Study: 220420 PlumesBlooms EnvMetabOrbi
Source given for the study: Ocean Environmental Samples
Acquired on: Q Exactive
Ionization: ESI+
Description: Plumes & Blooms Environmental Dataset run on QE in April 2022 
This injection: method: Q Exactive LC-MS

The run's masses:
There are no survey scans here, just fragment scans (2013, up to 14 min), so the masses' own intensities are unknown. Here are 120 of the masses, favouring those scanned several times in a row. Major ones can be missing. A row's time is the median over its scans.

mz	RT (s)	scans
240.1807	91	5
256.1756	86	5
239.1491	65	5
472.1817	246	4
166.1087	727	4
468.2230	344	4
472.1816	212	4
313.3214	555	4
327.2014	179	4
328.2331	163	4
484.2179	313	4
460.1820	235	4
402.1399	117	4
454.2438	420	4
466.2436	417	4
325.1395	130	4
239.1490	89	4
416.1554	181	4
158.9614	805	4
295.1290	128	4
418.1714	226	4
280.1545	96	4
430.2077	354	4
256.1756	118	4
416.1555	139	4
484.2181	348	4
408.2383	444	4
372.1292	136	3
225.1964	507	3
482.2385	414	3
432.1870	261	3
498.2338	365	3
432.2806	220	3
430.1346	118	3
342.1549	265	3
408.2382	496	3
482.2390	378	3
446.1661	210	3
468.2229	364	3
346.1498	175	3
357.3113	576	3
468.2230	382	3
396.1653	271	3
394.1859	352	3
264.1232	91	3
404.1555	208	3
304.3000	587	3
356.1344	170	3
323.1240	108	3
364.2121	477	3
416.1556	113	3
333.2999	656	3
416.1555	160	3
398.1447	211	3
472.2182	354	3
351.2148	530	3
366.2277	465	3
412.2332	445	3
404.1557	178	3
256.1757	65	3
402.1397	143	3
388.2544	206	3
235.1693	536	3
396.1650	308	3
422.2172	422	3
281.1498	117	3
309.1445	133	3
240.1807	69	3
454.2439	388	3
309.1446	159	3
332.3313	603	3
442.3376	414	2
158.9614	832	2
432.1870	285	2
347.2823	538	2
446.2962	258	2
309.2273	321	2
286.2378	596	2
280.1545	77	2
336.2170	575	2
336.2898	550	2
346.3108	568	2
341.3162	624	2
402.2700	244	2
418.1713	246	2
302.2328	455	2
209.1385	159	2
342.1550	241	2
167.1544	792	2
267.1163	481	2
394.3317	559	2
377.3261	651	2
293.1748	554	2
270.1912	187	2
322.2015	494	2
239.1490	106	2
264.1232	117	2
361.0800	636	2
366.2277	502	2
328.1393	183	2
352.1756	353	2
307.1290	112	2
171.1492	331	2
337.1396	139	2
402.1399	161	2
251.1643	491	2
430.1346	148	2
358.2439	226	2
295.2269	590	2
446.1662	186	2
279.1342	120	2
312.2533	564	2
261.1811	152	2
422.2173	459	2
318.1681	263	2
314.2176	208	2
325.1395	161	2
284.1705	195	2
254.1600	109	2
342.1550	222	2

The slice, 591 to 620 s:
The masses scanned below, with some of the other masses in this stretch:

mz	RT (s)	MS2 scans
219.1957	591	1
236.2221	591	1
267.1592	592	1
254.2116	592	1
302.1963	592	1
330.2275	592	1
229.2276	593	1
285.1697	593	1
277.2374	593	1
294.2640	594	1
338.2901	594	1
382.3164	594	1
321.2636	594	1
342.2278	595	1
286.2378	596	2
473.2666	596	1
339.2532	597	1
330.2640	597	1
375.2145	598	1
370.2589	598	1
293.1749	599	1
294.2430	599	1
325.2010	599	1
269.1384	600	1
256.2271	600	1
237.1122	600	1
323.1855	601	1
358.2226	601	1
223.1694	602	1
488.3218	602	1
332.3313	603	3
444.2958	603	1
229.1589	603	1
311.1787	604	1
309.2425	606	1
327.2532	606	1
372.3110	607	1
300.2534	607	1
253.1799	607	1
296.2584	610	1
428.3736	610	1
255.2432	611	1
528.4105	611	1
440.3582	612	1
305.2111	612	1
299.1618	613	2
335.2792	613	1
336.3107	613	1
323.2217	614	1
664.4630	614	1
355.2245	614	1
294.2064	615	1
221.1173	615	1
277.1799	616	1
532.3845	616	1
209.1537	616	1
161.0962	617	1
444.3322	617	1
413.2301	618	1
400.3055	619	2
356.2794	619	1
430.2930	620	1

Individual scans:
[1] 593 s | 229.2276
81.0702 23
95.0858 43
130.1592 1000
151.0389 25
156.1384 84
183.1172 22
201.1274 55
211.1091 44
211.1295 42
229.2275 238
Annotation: Likely formula C13H28N2O ([M+H]+, ion C13H29N2O+). (p = 0.96).
Fragment ions:
- 229.2275 precursor
- 156.1384 C9H18NO+
- 130.1592 C8H20N+
- 95.0858 C7H11+
Structure candidates for C13H28N2O [M+H]+, most likely first:
- 1,1,3-tributylurea, CCCCNC(=O)N(CCCC)CCCC: 0.22
- something else: 0.78

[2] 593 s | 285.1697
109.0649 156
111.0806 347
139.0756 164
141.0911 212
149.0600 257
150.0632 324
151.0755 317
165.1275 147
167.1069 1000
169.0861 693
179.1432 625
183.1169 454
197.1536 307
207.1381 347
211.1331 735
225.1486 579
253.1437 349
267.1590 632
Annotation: The ion is C15H25O5+. (p = 0.99).
Fragment ions:
- 267.1590 C15H23O4+
- 253.1437 C14H21O4+
- 225.1486 C13H21O3+
- 211.1331 C12H19O3+
- 207.1381 C13H19O2+
- 197.1536 C12H21O2+
- 183.1169 C14H15+
- 179.1432 C12H19O+
- 169.0861 C9H13O3+
- 167.1069 C10H15O2+
- 165.1275 C11H17O+
- 151.0755 C9H11O2+
- 149.0600 C9H9O2+
- 141.0911 C8H13O2+
- 139.0756 C8H11O2+
- 111.0806 C7H11O+
- 109.0649 C7H9O+

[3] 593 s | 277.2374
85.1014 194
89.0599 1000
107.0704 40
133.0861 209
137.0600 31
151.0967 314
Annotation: The ion is C15H33O4+. (p = 1.00).
Fragment ions:
- 151.0967 C6H15O4+
- 85.1014 C6H13+

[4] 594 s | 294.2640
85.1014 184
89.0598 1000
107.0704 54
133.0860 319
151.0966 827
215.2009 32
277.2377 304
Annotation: Likely formula C15H32O4 ([M+NH4]+, ion C15H36NO4+). (p = 0.99).
Fragment ions:
- 277.2377 C15H33O4+
- 151.0966 C6H15O4+
- 107.0704 C4H11O3+
- 85.1014 C6H13+
Structure candidates for C15H32O4 [M+NH4]+, most likely first:
- 2-[2-(2-nonoxyethoxy)ethoxy]ethanol, CCCCCCCCCOCCOCCOCCO: 0.45
- 2-[2-[2-(7-methyloctoxy)ethoxy]ethoxy]ethanol, CC(C)CCCCCCOCCOCCOCCO: 0.04
- something else: 0.51

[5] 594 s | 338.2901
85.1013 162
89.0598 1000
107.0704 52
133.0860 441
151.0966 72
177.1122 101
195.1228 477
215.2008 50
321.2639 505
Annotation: Likely formula C17H36O5 ([M+NH4]+, ion C17H40NO5+). (p = 1.00).
Fragment ions:
- 321.2639 C17H37O5+
- 195.1228 C8H19O5+
- 151.0966 C6H15O4+
- 107.0704 C4H11O3+
- 85.1013 C6H13+
Structure candidates for C17H36O5 [M+NH4]+, most likely first:
- 2-[2-[2-(2-nonoxyethoxy)ethoxy]ethoxy]ethanol, CCCCCCCCCOCCOCCOCCOCCO: 0.34
- 2-[2-[2-[2-(7-methyloctoxy)ethoxy]ethoxy]ethoxy]ethanol, CC(C)CCCCCCOCCOCCOCCOCCO: 0.06
- something else: 0.60

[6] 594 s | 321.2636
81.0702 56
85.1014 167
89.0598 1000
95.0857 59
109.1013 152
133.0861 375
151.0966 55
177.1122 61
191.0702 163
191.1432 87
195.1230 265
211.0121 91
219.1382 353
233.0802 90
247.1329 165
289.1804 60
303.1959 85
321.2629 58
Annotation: Appears at about the same time as scan 5, and the two masses fit one molecule, C17H36O5, as [M+NH4]+ there and [M+H]+ here. That would make the ion C17H37O5+.
Fragment ions:
- 321.2629 precursor
- 195.1230 C8H19O5+
- 151.0966 C6H15O4+
- 109.1013 C8H13+
- 95.0857 C7H11+
- 85.1014 C6H13+
- 81.0702 C6H9+
Structure candidates for C17H36O5 [M+H]+, most likely first:
- 2-[2-[2-(2-nonoxyethoxy)ethoxy]ethoxy]ethanol, CCCCCCCCCOCCOCCOCCOCCO: 0.19
- something else: 0.81

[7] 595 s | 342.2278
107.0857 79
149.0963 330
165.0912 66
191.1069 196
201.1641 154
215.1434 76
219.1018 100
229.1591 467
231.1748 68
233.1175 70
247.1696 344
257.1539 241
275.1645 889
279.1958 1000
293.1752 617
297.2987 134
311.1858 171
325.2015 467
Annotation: Likely formula C18H28O5 ([M+NH4]+, ion C18H32NO5+). (p = 0.99).
Fragment ions:
- 325.2015 C18H29O5+
- 311.1858 C17H27O5+
- 293.1752 C17H25O4+
- 279.1958 C17H27O3+
- 275.1645 C17H23O3+
- 257.1539 C17H21O2+
- 247.1696 C16H23O2+
- 231.1748 C16H23O+
- 229.1591 C16H21O+
- 215.1434 C15H19O+
- 201.1641 C15H21+
- 165.0912 C10H13O2+
- 149.0963 C10H13O+
- 107.0857 C8H11+

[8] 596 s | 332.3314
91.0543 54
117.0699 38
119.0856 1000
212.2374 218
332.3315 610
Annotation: The ion is C23H42N+. (p = 1.00).
Fragment ions:
- 332.3315 precursor
- 212.2374 C14H30N+
- 119.0856 C9H11+
- 91.0543 C7H7+

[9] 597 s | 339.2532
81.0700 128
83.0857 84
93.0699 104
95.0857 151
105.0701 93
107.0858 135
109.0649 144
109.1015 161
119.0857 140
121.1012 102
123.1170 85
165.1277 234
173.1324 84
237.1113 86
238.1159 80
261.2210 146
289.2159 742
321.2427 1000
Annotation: The ion is C20H35O4+. (p = 1.00).
Fragment ions:
- 321.2427 C20H33O3+
- 289.2159 C19H29O2+
- 261.2210 C18H29O+
- 173.1324 C13H17+
- 165.1277 C11H17O+
- 123.1170 C9H15+
- 121.1012 C9H13+
- 119.0857 C9H11+
- 109.1015 C8H13+
- 109.0649 C7H9O+
- 107.0858 C8H11+
- 105.0701 C8H9+
- 95.0857 C7H11+
- 93.0699 C7H9+
- 83.0857 C6H11+
- 81.0700 C6H9+

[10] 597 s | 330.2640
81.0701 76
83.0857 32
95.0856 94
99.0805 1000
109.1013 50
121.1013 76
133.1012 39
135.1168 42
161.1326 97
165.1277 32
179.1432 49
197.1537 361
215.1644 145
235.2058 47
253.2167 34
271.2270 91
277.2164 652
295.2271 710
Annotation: The ion is C18H36NO4+. (p = 1.00).
Fragment ions:
- 295.2271 C18H31O3+
- 277.2164 C18H29O2+
- 271.2270 C16H31O3+
- 235.2058 C16H27O+
- 215.1644 C12H23O3+
- 197.1537 C12H21O2+
- 179.1432 C12H19O+
- 161.1326 C12H17+
- 135.1168 C10H15+
- 121.1013 C9H13+
- 109.1013 C8H13+
- 99.0805 C6H11O+
- 95.0856 C7H11+
- 81.0701 C6H9+

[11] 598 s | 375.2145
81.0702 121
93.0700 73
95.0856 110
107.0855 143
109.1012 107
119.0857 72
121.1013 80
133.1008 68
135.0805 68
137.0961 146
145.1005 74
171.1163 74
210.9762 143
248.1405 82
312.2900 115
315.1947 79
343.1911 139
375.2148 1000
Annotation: Likely formula C20H32O5 ([M+Na]+, ion C20H32NaO5+). (p = 1.00).
Fragment ions:
- 375.2148 precursor
- 248.1405 C15H20O3+•
- 171.1163 C13H15+
- 145.1005 C11H13+
- 137.0961 C9H13O+
- 135.0805 C9H11O+
- 133.1008 C10H13+
- 121.1013 C9H13+
- 119.0857 C9H11+
- 109.1012 C8H13+
- 107.0855 C8H11+
- 95.0856 C7H11+
- 93.0700 C7H9+
- 81.0702 C6H9+
Structure candidates for C20H32O5 [M+Na]+, most likely first:
- Thromboxane A2, CCCCCC(O)C=CC1OC2CC(O2)C1CC=CCCCC(=O)O: 0.13
- CC(C)C1C=C2C(O)CC3C(C)(C(=O)O)CCCC3(C)C2(O)C(O)C1: 0.04
- something else: 0.83

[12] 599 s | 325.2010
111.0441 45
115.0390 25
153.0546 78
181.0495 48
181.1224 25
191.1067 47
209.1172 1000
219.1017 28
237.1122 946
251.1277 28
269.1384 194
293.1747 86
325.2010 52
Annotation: Appears at about the same time as scan 7, and the two masses fit one molecule, C18H28O5, as [M+NH4]+ there and [M+H]+ here. That would make the ion C18H29O5+.
Fragment ions:
- 325.2010 precursor
- 293.1747 C17H25O4+
- 269.1384 C14H21O5+
- 237.1122 C13H17O4+
- 209.1172 C12H17O3+
- 191.1067 C12H15O2+
- 181.0495 C9H9O4+
- 153.0546 C8H9O3+
- 111.0441 C6H7O2+

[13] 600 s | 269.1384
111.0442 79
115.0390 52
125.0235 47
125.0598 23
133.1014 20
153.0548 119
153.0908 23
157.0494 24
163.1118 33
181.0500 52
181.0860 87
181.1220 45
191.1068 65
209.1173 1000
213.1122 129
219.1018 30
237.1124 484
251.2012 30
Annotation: The ion is C14H21O5+. (p = 1.00).
Fragment ions:
- 237.1124 C13H17O4+
- 213.1122 C11H17O4+
- 209.1173 C12H17O3+
- 191.1068 C12H15O2+
- 181.1220 C11H17O2+
- 181.0860 C10H13O3+
- 181.0500 C9H9O4+
- 153.0548 C8H9O3+
- 125.0235 C6H5O3+
- 115.0390 C5H7O3+
- 111.0442 C6H7O2+

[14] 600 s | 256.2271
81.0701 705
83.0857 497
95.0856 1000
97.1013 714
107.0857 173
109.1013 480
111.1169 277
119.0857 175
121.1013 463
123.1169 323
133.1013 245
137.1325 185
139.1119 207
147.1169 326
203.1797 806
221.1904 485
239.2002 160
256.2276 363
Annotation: The ion is C15H30NO2+. (p = 0.99).
Fragment ions:
- 256.2276 precursor
- 239.2002 C15H27O2+
- 221.1904 C15H25O+
- 203.1797 C15H23+
- 139.1119 C9H15O+
- 137.1325 C10H17+
- 133.1013 C10H13+
- 123.1169 C9H15+
- 121.1013 C9H13+
- 119.0857 C9H11+
- 111.1169 C8H15+
- 109.1013 C8H13+
- 107.0857 C8H11+
- 97.1013 C7H13+
- 95.0856 C7H11+
- 83.0857 C6H11+
- 81.0701 C6H9+

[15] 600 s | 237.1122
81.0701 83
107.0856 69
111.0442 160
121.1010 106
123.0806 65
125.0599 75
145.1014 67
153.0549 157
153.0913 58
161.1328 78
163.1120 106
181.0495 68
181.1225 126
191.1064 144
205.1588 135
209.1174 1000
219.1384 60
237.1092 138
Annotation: The ion is C13H17O4+. (p = 0.99).
Fragment ions:
- 209.1174 C12H17O3+
- 191.1064 C12H15O2+
- 181.1225 C11H17O2+
- 181.0495 C9H9O4+
- 163.1120 C11H15O+
- 153.0913 C9H13O2+
- 153.0549 C8H9O3+
- 145.1014 C11H13+
- 125.0599 C7H9O2+
- 123.0806 C8H11O+
- 121.1010 C9H13+
- 111.0442 C6H7O2+
- 107.0856 C8H11+
- 81.0701 C6H9+

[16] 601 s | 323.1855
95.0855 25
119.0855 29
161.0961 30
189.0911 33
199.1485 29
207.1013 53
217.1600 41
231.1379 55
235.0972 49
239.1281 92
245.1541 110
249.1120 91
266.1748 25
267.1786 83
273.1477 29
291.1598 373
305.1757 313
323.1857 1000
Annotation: Likely formula C18H26O5 ([M+H]+, ion C18H27O5+). (p = 0.95).
Fragment ions:
- 323.1857 precursor
- 305.1757 C18H25O4+
- 291.1598 C17H23O4+
- 249.1120 C14H17O4+
- 245.1541 C16H21O2+
- 239.1281 C13H19O4+
- 235.0972 C13H15O4+
- 231.1379 C15H19O2+
- 207.1013 C12H15O3+
- 199.1485 C15H19+
- 189.0911 C12H13O2+
- 161.0961 C11H13O+
- 119.0855 C9H11+
- 95.0855 C7H11+

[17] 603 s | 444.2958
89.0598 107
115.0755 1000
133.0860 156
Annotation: Precursor ion composition C23H42NO7+; no structure assigned.
Fragment ions:
- 133.0860 C6H13O3+
- 115.0755 C6H11O2+
- 89.0598 C4H9O2+

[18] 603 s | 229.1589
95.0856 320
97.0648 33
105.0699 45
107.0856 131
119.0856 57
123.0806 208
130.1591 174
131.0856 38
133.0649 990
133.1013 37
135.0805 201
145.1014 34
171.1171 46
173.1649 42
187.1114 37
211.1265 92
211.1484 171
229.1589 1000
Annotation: The ion is C16H21O+. (p = 0.99).
Fragment ions:
- 229.1589 precursor
- 211.1484 C16H19+
- 171.1171 C13H15+
- 135.0805 C9H11O+
- 133.0649 C9H9O+
- 123.0806 C8H11O+
- 119.0856 C9H11+
- 107.0856 C8H11+
- 105.0699 C8H9+
- 95.0856 C7H11+

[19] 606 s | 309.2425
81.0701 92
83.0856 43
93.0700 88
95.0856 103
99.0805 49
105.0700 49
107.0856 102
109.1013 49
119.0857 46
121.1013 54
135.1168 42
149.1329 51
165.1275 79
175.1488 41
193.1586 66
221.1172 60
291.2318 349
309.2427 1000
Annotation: The ion is C19H33O3+. (p = 1.00).
Fragment ions:
- 309.2427 precursor
- 291.2318 C19H31O2+
- 193.1586 C13H21O+
- 175.1488 C13H19+
- 165.1275 C11H17O+
- 149.1329 C11H17+
- 135.1168 C10H15+
- 121.1013 C9H13+
- 119.0857 C9H11+
- 109.1013 C8H13+
- 107.0856 C8H11+
- 105.0700 C8H9+
- 99.0805 C6H11O+
- 95.0856 C7H11+
- 93.0700 C7H9+
- 83.0856 C6H11+
- 81.0701 C6H9+

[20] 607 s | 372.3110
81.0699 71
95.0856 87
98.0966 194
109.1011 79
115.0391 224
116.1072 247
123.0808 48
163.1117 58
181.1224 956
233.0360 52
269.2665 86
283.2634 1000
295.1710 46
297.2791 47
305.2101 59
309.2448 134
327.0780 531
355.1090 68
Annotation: The ion is C21H42NO4+. (p = 0.95).
Fragment ions:
- 297.2791 C19H37O2+
- 283.2634 C18H35O2+
- 181.1224 C11H17O2+
- 163.1117 C11H15O+
- 123.0808 C8H11O+
- 115.0391 C5H7O3+
- 109.1011 C8H13+
- 95.0856 C7H11+
- 81.0699 C6H9+

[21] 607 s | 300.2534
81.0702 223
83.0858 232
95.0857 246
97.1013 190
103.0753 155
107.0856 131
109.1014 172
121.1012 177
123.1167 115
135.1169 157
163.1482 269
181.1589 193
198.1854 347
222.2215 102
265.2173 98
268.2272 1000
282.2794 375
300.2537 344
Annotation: The ion is C17H34NO3+. (p = 0.99).
Fragment ions:
- 300.2537 precursor
- 268.2272 C16H30NO2+
- 265.2173 C17H29O2+
- 222.2215 C15H28N+
- 198.1854 C12H24NO+
- 181.1589 C12H21O+
- 163.1482 C12H19+
- 135.1169 C10H15+
- 123.1167 C9H15+
- 121.1012 C9H13+
- 109.1014 C8H13+
- 107.0856 C8H11+
- 103.0753 C5H11O2+
- 97.1013 C7H13+
- 95.0857 C7H11+
- 83.0858 C6H11+
- 81.0702 C6H9+

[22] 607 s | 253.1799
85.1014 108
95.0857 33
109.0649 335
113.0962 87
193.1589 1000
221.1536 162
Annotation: Likely formula C15H24O3 ([M+H]+, ion C15H25O3+). (p = 0.92).
Fragment ions:
- 221.1536 C14H21O2+
- 193.1589 C13H21O+
- 113.0962 C7H13O+
- 109.0649 C7H9O+
- 85.1014 C6H13+
Structure candidates for C15H24O3 [M+H]+, most likely first:
- methyl 4-heptanoylcyclohex-3-ene-1-carboxylate, CCCCCCC(=O)C1=CCC(C(=O)OC)CC1: 0.17
- methyl 3-heptanoylcyclohex-3-ene-1-carboxylate, CCCCCCC(=O)C1=CCCC(C(=O)OC)C1: 0.03
- something else: 0.80

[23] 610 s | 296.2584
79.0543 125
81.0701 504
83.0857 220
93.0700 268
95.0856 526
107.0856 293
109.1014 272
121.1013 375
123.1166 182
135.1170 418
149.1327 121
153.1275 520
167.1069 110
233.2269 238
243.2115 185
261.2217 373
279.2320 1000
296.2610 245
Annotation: The ion is C18H34NO2+. (p = 1.00).
Fragment ions:
- 296.2610 precursor
- 279.2320 C18H31O2+
- 261.2217 C18H29O+
- 243.2115 C18H27+
- 233.2269 C17H29+
- 167.1069 C10H15O2+
- 153.1275 C10H17O+
- 149.1327 C11H17+
- 135.1170 C10H15+
- 123.1166 C9H15+
- 121.1013 C9H13+
- 109.1014 C8H13+
- 107.0856 C8H11+
- 95.0856 C7H11+
- 93.0700 C7H9+
- 83.0857 C6H11+
- 81.0701 C6H9+
- 79.0543 C6H7+

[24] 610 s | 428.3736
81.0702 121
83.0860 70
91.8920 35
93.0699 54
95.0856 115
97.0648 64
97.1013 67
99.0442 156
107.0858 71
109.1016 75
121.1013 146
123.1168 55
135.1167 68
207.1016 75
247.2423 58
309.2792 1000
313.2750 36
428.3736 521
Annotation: The ion is C25H50NO4+. (p = 0.91).
Fragment ions:
- 428.3736 precursor
- 309.2792 C20H37O2+
- 135.1167 C10H15+
- 123.1168 C9H15+
- 121.1013 C9H13+
- 109.1016 C8H13+
- 107.0858 C8H11+
- 99.0442 C5H7O2+
- 97.1013 C7H13+
- 97.0648 C6H9O+
- 95.0856 C7H11+
- 93.0699 C7H9+
- 83.0860 C6H11+
- 81.0702 C6H9+

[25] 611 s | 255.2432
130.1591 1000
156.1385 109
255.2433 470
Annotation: Likely formula C15H30N2O ([M+H]+, ion C15H31N2O+). (p = 0.99). Class: Organic carbonic acids and derivatives.
Fragment ions:
- 255.2433 precursor
- 156.1385 C9H18NO+
- 130.1591 C8H20N+
Structure candidates for C15H30N2O [M+H]+, most likely first:
- 1,1-dibutyl-3-cyclohexylurea, CCCCN(CCCC)C(=O)NC1CCCCC1: 0.32
- 3-cyclohexyl-1,1-bis(2-methylpropyl)urea, CC(C)CN(CC(C)C)C(=O)NC1CCCCC1: 0.17
- something else: 0.51

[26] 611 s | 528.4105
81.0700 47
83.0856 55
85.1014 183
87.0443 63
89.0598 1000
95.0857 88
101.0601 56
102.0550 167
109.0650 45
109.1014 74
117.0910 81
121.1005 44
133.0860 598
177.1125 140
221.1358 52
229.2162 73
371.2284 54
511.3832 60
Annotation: Likely formula C26H54O9 ([M+NH4]+, ion C26H58NO9+). (p = 0.97).
Fragment ions:
- 511.3832 C26H55O9+
- 371.2284 C16H35O9+
- 229.2162 C14H29O2+
- 177.1125 C8H17O4+
- 133.0860 C6H13O3+
- 121.1005 C9H13+
- 117.0910 C6H13O2+
- 109.1014 C8H13+
- 109.0650 C7H9O+
- 101.0601 C5H9O2+
- 95.0857 C7H11+
- 89.0598 C4H9O2+
- 87.0443 C4H7O2+
- 85.1014 C6H13+
- 83.0856 C6H11+
- 81.0700 C6H9+
Structure candidates for C26H54O9 [M+NH4]+, most likely first:
- CCCCCCCCCCOCCOCCOCCOCCOCCOCCOCCOCCO: 0.46
- CC(C)CCCCCCCOCCOCCOCCOCCOCCOCCOCCOCCO: 0.05
- something else: 0.49

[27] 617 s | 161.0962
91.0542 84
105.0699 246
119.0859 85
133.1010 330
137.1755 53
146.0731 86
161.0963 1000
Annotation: The ion is C11H13O+. (p = 1.00).
Fragment ions:
- 161.0963 precursor
- 146.0731 C10H10O+•
- 133.1010 C10H13+
- 119.0859 C9H11+
- 105.0699 C8H9+
- 91.0542 C7H7+

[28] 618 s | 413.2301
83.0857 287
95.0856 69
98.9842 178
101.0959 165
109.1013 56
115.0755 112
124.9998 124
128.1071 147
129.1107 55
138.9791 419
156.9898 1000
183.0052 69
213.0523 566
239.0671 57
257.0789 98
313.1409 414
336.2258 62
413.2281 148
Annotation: Likely formula C18H37O8P ([M+H]+, ion C18H38O8P+). (p = 0.94).
Fragment ions:
- 413.2281 precursor
- 313.1409 C12H26O7P+
- 257.0789 C8H18O7P+
- 213.0523 C6H14O6P+
- 183.0052 C4H8O6P+
- 156.9898 C2H6O6P+
- 138.9791 C2H4O5P+
- 124.9998 C2H6O4P+
- 115.0755 C6H11O2+
- 109.1013 C8H13+
- 101.0959 C6H13O+
- 98.9842 H4O4P+
- 95.0856 C7H11+
- 83.0857 C6H11+
Structure candidates for C18H37O8P [M+H]+, most likely first:
- CCCCOCCOP(=O)(OCCOCCCC)OCC(=O)OCCCC (in silico): 0.17
- something else: 0.83

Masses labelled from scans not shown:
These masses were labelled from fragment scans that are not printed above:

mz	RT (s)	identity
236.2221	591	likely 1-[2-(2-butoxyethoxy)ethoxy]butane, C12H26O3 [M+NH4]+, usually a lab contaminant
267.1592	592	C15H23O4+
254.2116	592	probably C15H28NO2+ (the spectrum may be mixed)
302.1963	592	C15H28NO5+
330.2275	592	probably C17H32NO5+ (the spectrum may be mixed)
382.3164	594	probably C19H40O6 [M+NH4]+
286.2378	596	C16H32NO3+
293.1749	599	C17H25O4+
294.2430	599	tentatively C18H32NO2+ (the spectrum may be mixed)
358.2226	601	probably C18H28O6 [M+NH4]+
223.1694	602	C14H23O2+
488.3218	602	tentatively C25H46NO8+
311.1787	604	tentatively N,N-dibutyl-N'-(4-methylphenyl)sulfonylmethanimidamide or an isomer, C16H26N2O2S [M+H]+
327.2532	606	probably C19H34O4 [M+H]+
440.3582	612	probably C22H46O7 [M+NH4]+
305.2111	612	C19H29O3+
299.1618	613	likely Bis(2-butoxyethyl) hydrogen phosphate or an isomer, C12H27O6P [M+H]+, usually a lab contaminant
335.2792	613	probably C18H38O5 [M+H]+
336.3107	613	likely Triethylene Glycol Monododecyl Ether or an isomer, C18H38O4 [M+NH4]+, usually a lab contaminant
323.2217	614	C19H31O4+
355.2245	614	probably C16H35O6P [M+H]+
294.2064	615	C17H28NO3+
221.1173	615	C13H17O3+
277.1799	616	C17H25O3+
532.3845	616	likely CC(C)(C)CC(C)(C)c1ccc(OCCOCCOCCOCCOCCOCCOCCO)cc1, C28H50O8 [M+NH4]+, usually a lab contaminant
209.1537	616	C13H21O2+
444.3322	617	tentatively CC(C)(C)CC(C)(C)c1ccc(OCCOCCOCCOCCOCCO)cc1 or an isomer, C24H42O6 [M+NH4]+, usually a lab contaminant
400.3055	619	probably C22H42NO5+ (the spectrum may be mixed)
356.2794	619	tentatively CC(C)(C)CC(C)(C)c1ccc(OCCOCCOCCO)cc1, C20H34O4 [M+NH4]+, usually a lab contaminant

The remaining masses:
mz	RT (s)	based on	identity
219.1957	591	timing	probably [M+H]+ of the molecule that gives 236.2221 (likely 1-[2-(2-butoxyethoxy)ethoxy]butane), usually a lab contaminant
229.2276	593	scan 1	probably C13H28N2O [M+H]+
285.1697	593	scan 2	C15H25O5+
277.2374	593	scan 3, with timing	probably [M+H]+ of the molecule that gives 294.2640 (C15H32O4)
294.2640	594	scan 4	probably C15H32O4 [M+NH4]+
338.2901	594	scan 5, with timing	probably [M+NH4]+ of the molecule that gives 321.2636 (C17H36O5)
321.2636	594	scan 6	probably C17H36O5 [M+H]+
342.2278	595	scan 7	probably C18H28O5 [M+NH4]+
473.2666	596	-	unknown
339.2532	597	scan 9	C20H35O4+
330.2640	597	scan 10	C18H36NO4+
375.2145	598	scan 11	probably C20H32O5 [M+Na]+
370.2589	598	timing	probably [M+NH4]+ of the molecule that gives 375.2145 (C20H32O5)
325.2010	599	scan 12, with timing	probably [M+H]+ of the molecule that gives 342.2278 (C18H28O5)
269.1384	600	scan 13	C14H21O5+
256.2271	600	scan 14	C15H30NO2+
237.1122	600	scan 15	C13H17O4+
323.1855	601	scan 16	probably C18H26O5 [M+H]+
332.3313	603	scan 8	C23H42N+
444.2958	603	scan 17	C23H42NO7+
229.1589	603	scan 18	C16H21O+
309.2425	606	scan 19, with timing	probably [M+H-H2O]+ of the molecule that gives 327.2532 (C19H34O4)
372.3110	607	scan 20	C21H42NO4+
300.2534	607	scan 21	C17H34NO3+
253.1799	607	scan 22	probably C15H24O3 [M+H]+
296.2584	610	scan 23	C18H34NO2+
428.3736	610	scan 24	C25H50NO4+
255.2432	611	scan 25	probably C15H30N2O [M+H]+
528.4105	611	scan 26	probably C26H54O9 [M+NH4]+
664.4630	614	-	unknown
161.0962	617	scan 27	C11H13O+
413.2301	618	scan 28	probably C18H37O8P [M+H]+
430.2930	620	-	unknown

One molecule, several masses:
- At 591 s, 2 masses probably come from one molecule, likely 1-[2-(2-butoxyethoxy)ethoxy]butane (C12H26O3), usually a lab contaminant: 236.2221 [M+NH4]+ and 219.1957 [M+H]+.
- At 594 s, 2 masses probably come from one molecule, C15H32O4: 294.2640 [M+NH4]+ and 277.2374 [M+H]+.
- At 594 s, 2 masses probably come from one molecule, C17H36O5: 321.2636 [M+H]+ and 338.2901 [M+NH4]+.
- At 595 s, 2 masses probably come from one molecule, C18H28O5: 342.2278 [M+NH4]+ and 325.2010 [M+H]+.
- At 598 s, 2 masses probably come from one molecule, C20H32O5: 375.2145 [M+Na]+ and 370.2589 [M+NH4]+.
- At 606 s, 2 masses probably come from one molecule, C19H34O4: 327.2532 [M+H]+ and 309.2425 [M+H-H2O]+.